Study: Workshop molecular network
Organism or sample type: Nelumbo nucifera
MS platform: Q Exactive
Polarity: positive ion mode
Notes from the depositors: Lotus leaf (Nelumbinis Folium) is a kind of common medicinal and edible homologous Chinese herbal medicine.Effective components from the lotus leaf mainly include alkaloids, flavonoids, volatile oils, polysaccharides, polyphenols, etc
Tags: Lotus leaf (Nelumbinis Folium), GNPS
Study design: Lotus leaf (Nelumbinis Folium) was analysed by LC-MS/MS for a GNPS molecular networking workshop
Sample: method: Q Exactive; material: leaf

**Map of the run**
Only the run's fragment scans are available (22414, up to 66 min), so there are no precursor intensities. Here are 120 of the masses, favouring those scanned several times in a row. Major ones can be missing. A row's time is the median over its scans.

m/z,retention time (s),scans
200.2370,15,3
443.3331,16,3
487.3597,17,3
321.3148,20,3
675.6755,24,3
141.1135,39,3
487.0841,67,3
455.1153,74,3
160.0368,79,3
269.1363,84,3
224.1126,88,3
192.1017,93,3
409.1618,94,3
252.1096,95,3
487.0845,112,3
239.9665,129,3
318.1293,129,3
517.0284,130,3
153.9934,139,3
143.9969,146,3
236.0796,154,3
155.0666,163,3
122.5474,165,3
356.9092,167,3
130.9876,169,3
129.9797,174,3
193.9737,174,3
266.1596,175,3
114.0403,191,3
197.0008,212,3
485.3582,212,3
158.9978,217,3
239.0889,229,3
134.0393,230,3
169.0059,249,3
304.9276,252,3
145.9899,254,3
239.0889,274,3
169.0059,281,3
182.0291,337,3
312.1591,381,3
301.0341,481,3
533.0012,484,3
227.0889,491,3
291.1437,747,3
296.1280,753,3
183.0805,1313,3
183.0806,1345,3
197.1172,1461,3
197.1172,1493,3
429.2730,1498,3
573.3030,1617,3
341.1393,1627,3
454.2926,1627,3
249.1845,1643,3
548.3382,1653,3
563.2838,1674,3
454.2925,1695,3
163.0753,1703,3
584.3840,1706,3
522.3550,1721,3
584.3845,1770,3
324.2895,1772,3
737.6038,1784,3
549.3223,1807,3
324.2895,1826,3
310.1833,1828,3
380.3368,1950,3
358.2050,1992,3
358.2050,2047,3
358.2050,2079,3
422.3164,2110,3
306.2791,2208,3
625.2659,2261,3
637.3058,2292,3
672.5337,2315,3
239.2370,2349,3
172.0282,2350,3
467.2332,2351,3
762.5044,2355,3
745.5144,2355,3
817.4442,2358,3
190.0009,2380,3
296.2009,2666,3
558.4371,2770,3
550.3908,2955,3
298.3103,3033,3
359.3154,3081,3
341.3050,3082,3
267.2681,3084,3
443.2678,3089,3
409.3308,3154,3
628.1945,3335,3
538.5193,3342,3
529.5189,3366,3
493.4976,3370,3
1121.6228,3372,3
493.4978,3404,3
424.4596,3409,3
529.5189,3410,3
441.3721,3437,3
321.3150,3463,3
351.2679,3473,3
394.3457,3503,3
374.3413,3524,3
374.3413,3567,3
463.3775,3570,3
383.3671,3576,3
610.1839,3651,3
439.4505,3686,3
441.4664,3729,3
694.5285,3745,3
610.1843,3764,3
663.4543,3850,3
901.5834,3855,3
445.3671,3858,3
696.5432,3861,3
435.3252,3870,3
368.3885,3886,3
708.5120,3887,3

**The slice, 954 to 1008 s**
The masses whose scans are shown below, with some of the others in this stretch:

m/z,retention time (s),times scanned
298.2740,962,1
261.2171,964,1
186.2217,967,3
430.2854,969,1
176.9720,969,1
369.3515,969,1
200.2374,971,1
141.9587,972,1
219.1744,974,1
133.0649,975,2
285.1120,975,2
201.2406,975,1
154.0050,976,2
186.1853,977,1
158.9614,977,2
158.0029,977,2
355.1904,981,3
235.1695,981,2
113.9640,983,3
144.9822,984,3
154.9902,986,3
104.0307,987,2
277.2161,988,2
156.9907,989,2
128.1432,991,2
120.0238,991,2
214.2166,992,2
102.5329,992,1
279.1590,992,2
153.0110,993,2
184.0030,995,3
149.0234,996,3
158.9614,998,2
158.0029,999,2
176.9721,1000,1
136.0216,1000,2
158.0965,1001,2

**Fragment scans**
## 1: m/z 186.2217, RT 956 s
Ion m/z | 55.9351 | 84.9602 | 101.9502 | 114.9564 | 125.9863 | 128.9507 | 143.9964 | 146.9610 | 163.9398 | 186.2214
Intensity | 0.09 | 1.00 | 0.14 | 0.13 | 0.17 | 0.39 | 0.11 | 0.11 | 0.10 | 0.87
Reads as inorganic or metal-containing ion. Confidence 0.80.

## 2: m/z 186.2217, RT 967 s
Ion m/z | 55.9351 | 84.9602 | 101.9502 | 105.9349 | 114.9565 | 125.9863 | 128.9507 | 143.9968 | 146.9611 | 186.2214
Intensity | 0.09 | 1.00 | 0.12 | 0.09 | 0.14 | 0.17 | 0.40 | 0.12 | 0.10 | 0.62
Reads as inorganic or metal-containing ion. Confidence 0.80.

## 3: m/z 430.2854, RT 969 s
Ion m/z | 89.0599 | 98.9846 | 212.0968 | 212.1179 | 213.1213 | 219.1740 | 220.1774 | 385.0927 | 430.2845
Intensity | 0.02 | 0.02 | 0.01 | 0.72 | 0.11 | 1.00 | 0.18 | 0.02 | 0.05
Tentative composition C28H36N3O+. Confidence 0.63.
Possible structures for C28H35N3O [M+H]+ (probability):
- CC(C)(C)c1cc(CNC(=Nc2ccccc2)Nc2ccccc2)cc(C(C)(C)C)c1O (in silico), p=13%
- other, p=87%

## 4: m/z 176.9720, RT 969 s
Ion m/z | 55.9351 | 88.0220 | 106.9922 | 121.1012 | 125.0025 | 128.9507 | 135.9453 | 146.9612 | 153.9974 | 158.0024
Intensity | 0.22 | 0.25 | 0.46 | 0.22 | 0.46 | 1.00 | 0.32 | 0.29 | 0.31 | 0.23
Precursor loses CH2O to 146.9612.

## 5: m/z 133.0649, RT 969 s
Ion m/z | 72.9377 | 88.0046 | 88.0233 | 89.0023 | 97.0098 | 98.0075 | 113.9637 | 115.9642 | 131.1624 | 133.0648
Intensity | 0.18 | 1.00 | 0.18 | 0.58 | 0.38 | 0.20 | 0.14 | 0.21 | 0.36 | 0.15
Tentative composition C9H9O+. The call may need more than this one scan. Some main peaks are unassigned, so the spectrum may be mixed.

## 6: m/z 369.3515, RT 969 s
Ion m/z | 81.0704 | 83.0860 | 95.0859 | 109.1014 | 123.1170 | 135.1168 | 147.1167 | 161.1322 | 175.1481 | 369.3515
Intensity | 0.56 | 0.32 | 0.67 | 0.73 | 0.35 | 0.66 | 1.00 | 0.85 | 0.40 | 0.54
Ion formula C27H45+; adduct and structure open. Confidence 1.00. Class: Steroids and steroid derivatives.

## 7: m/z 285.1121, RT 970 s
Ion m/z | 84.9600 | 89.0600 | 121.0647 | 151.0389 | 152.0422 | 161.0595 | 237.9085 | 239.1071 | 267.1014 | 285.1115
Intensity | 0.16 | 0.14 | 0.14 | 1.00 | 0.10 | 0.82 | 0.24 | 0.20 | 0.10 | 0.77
Fragment formulas: 239.1071 C16H15O2+, 161.0595 C10H9O2+, 151.0389 C8H7O3+, 121.0647 C8H9O+. Ion C17H17O4+, likely [M+H]+ of C17H16O4; structure open. Confidence 0.95.
Possible structures for C17H16O4 [M+H]+ (probability):
- Isoliquiritigenin 4,4'-dimethyl ether, COc1ccc(C=CC(=O)c2ccc(OC)cc2O)cc1, p=6%
- COc1ccc(C2CC(=O)c3ccc(OC)cc3O2)cc1, p=4%
- other, p=90%

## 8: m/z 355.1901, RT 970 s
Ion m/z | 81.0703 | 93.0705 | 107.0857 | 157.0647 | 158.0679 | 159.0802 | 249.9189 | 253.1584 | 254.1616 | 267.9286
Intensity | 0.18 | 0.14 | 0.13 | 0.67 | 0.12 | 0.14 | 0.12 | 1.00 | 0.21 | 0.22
Ion C22H27O4+, likely [M+H]+ of C22H26O4; structure open. Confidence 0.95. Class: Steroids and steroid derivatives.
Possible structures for C22H26O4 [M+H]+ (probability):
- CC(=O)Oc1ccc2c(c1)CCC1C2=CCC2(C)C(OC(C)=O)CCC12, p=36%
- other, p=64%

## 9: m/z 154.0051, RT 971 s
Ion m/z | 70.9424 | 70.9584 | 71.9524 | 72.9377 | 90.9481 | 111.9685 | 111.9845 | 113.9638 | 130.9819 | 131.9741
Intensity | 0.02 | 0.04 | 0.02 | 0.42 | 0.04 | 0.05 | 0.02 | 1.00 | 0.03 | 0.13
Reads as inorganic or metal-containing ion. Confidence 0.80.

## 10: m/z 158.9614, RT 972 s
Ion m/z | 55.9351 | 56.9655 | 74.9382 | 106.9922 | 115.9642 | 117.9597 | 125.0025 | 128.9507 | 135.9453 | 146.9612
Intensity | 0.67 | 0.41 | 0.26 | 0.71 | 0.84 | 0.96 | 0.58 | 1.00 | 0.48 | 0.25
Reads as salt cluster ion. Confidence 0.80.

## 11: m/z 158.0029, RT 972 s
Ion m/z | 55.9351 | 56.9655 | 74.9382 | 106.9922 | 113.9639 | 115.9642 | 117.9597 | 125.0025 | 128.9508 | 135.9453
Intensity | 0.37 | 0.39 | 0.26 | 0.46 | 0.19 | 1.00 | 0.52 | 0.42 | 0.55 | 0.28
Reads as inorganic or metal-containing ion. Confidence 0.80.

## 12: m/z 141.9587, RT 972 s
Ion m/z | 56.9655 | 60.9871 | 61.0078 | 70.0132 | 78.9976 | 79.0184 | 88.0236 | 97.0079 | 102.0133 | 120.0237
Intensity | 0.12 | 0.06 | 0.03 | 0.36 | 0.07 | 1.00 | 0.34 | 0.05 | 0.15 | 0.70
Reads as inorganic or metal-containing ion. This scan alone may not settle the call. Confidence 0.77.

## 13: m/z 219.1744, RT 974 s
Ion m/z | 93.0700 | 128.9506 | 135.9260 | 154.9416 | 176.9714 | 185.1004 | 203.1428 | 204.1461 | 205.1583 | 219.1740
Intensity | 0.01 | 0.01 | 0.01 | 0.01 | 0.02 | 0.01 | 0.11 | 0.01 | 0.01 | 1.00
Ion formula C15H23O+; adduct and structure open. Confidence 1.00.
Possible structures for C15H24O2 [M+H-H2O]+ (probability):
- 3,5-Di-tert-butyl-4-hydroxybenzyl alcohol, CC(C)(C)c1cc(CO)cc(C(C)(C)C)c1O, p=29%
- 2,6-di-tert-butyl-4-methoxyphenol, COc1cc(C(C)(C)C)c(O)c(C(C)(C)C)c1, p=5%
- other, p=66%

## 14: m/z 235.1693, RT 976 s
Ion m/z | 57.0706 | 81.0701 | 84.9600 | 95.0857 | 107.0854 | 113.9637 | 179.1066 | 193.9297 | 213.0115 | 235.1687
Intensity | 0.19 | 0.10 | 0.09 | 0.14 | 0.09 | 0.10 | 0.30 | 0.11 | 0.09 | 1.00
Ion formula C15H23O2+; adduct and structure open. Confidence 0.99.

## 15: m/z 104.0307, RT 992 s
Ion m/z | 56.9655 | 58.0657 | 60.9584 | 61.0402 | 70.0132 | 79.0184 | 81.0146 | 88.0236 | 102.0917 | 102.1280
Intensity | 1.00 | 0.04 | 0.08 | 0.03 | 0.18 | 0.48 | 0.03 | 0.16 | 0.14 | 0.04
Not annotated.

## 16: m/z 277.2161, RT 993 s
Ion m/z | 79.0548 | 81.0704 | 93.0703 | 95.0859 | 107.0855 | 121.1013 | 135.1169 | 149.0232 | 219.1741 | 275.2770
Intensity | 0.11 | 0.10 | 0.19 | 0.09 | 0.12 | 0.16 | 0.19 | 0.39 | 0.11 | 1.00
Ion formula C18H29O2+; adduct and structure open. Some main peaks are unassigned, so the spectrum may be mixed.

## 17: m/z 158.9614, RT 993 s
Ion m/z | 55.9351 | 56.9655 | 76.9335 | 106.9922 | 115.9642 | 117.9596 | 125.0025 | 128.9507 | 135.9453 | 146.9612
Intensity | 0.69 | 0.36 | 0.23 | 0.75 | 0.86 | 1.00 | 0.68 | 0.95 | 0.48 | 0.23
Reads as salt cluster ion. Confidence 0.80.

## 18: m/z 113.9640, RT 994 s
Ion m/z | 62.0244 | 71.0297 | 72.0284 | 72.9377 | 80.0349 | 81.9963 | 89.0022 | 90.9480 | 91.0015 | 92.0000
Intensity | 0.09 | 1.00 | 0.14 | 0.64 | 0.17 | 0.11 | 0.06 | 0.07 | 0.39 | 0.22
Probably not a sample metabolite as such: iron adduct ion, FeC2H4NO+. This scan alone may not settle the call. Confidence 0.93.

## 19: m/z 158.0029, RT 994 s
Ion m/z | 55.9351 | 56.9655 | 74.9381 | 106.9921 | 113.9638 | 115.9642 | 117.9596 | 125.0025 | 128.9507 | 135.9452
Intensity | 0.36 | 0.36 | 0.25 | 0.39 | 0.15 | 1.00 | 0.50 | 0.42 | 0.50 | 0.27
Reads as inorganic or metal-containing ion. Confidence 0.80.

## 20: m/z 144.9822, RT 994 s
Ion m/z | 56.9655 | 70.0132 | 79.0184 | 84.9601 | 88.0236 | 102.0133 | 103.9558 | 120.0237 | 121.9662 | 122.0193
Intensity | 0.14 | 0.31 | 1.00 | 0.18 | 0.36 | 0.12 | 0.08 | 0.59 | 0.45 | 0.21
Precursor loses C2H4O2 to 84.9601.

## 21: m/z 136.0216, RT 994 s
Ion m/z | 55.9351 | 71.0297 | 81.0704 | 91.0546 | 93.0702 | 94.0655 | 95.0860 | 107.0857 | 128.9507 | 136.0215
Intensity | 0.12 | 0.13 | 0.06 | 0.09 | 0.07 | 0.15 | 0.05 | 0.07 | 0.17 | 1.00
Reads as inorganic or metal-containing ion. This scan alone may not settle the call. Confidence 0.78.

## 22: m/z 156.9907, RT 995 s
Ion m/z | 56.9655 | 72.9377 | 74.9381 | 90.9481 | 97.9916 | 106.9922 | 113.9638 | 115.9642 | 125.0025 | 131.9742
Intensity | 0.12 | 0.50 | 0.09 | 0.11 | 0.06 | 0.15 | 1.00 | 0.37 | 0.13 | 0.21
Reads as inorganic or metal-containing ion. Confidence 0.80.

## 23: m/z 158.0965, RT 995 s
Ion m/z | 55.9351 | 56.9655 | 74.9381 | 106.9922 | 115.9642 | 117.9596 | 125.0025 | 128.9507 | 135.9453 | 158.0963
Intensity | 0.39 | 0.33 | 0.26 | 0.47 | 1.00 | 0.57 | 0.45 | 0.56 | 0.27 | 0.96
Reads as inorganic or metal-containing ion. This scan alone may not settle the call. Confidence 0.78.

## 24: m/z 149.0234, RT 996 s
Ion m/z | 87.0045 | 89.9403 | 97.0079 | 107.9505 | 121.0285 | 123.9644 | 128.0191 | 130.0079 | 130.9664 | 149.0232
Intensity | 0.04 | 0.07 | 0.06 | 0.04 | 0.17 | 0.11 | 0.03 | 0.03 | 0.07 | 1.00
Tentative composition C8H5O3+. Possibly formed in the source.

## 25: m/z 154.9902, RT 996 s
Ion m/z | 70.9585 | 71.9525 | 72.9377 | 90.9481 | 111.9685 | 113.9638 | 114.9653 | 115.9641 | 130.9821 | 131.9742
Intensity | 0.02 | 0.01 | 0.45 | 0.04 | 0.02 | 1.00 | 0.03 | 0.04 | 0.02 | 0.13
Reads as inorganic or metal-containing ion. Confidence 0.80.

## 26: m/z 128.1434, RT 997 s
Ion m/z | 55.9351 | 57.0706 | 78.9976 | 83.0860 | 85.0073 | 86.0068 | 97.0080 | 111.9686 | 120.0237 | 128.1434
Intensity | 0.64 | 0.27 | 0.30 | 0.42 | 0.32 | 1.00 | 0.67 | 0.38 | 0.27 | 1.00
Tentative composition C8H18N+. The call may need more than this one scan. Some main peaks are unassigned, so the spectrum may be mixed.

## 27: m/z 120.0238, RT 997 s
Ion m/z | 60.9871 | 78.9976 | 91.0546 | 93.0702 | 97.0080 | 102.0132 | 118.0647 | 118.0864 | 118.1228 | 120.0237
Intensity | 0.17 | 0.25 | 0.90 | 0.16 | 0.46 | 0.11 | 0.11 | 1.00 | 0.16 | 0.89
Precursor loses H2O to 102.0132.

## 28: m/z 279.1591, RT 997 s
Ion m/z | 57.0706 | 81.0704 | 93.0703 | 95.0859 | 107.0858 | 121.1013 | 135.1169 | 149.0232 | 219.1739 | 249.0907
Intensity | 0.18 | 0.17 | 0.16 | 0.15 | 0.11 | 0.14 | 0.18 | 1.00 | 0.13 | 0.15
Ion C16H23O4+, likely [M+H]+ of C16H22O4; structure open. Confidence 1.00. Class: Benzene and substituted derivatives.

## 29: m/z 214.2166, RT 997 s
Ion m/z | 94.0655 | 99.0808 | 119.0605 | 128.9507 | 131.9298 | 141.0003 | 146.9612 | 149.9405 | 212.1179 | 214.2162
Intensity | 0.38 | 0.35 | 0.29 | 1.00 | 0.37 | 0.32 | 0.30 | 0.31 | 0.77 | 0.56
Tentative composition C13H28NO+. Some main peaks are unassigned, so the spectrum may be mixed.

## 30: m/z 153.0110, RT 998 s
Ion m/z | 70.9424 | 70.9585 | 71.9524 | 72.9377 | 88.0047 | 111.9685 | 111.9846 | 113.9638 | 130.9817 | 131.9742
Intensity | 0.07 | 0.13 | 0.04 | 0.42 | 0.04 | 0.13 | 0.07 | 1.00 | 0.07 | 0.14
Reads as inorganic or metal-containing ion. Confidence 0.80.

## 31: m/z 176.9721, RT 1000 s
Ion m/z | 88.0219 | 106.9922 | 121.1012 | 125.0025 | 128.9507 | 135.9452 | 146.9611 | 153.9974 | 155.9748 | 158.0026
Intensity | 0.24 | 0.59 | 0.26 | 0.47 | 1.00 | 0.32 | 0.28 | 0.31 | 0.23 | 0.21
Precursor loses CH2O to 146.9611.

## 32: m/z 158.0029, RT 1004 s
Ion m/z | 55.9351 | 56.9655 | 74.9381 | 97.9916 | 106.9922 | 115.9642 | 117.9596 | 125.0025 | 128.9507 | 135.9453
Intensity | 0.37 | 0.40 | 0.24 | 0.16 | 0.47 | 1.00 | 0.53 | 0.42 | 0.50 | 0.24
Reads as inorganic or metal-containing ion. Confidence 0.80.

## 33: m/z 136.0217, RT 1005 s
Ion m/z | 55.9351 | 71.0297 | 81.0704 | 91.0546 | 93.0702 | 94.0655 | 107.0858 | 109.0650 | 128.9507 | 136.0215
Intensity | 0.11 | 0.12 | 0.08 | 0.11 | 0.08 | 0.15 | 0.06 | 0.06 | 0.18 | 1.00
Reads as inorganic or metal-containing ion. This scan alone may not settle the call. Confidence 0.78.

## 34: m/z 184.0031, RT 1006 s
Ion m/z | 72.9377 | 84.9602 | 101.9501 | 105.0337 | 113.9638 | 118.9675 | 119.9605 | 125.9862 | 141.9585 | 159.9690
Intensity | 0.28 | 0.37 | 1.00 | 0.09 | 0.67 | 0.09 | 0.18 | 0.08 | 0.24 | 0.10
Reads as inorganic or metal-containing ion. Confidence 0.80.

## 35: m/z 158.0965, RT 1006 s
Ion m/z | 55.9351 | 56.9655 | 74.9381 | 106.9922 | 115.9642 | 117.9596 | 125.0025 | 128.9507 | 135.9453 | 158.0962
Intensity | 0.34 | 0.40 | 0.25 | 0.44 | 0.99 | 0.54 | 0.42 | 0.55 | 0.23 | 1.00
Reads as inorganic or metal-containing ion. This scan alone may not settle the call. Confidence 0.78.

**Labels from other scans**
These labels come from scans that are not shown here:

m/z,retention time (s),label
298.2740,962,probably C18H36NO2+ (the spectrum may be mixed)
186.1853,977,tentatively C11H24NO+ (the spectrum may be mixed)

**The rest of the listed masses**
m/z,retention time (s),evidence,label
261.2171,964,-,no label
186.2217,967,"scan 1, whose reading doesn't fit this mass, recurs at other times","no label (perhaps background, or a peak's tail)"
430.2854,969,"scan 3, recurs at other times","tentatively C28H36N3O+ (perhaps background, or a peak's tail)"
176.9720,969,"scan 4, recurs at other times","no label (perhaps background, or a peak's tail)"
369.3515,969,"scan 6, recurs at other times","C27H45+ (perhaps background, or a peak's tail)"
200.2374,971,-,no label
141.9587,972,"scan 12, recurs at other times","probably an inorganic or metal-containing ion (perhaps background, or a peak's tail)"
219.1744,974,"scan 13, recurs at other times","C15H23O+ (perhaps background, or a peak's tail)"
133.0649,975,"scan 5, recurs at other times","tentatively C9H9O+ (the spectrum may be mixed) (perhaps background, or a peak's tail)"
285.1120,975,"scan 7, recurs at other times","probably C17H16O4 [M+H]+ (perhaps background, or a peak's tail)"
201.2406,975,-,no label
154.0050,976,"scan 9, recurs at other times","probably an inorganic or metal-containing ion (perhaps background, or a peak's tail)"
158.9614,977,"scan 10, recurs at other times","probably a salt cluster ion (perhaps background, or a peak's tail)"
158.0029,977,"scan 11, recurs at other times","probably an inorganic or metal-containing ion (perhaps background, or a peak's tail)"
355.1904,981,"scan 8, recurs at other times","probably C22H26O4 [M+H]+ (perhaps background, or a peak's tail)"
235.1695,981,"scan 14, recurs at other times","C15H23O2+ (perhaps background, or a peak's tail)"
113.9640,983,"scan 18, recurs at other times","probably an iron adduct ion (perhaps background, or a peak's tail)"
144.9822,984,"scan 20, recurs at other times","no label (perhaps background, or a peak's tail)"
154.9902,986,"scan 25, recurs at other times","probably an inorganic or metal-containing ion (perhaps background, or a peak's tail)"
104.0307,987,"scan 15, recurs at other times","no label (perhaps background, or a peak's tail)"
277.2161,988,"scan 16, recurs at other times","probably C18H29O2+ (the spectrum may be mixed) (perhaps background, or a peak's tail)"
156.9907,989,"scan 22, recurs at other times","probably an inorganic or metal-containing ion (perhaps background, or a peak's tail)"
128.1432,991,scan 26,tentatively C8H18N+ (the spectrum may be mixed)
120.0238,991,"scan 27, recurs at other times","no label (perhaps background, or a peak's tail)"
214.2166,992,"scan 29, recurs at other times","tentatively C13H28NO+ (the spectrum may be mixed) (perhaps background, or a peak's tail)"
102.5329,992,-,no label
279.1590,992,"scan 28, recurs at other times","probably C16H22O4 [M+H]+ (perhaps background, or a peak's tail)"
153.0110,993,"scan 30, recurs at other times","probably an inorganic or metal-containing ion (perhaps background, or a peak's tail)"
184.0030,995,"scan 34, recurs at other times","probably an inorganic or metal-containing ion (perhaps background, or a peak's tail)"
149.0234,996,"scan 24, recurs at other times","tentatively C8H5O3+ (perhaps background, or a peak's tail)"
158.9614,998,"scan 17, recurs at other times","probably a salt cluster ion (perhaps background, or a peak's tail)"
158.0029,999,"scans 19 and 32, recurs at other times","probably an inorganic or metal-containing ion (perhaps background, or a peak's tail)"
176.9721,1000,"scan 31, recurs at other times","no label (perhaps background, or a peak's tail)"
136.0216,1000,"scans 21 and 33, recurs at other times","probably an inorganic or metal-containing ion (perhaps background, or a peak's tail)"
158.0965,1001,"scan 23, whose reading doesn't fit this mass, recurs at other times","no label (perhaps background, or a peak's tail)"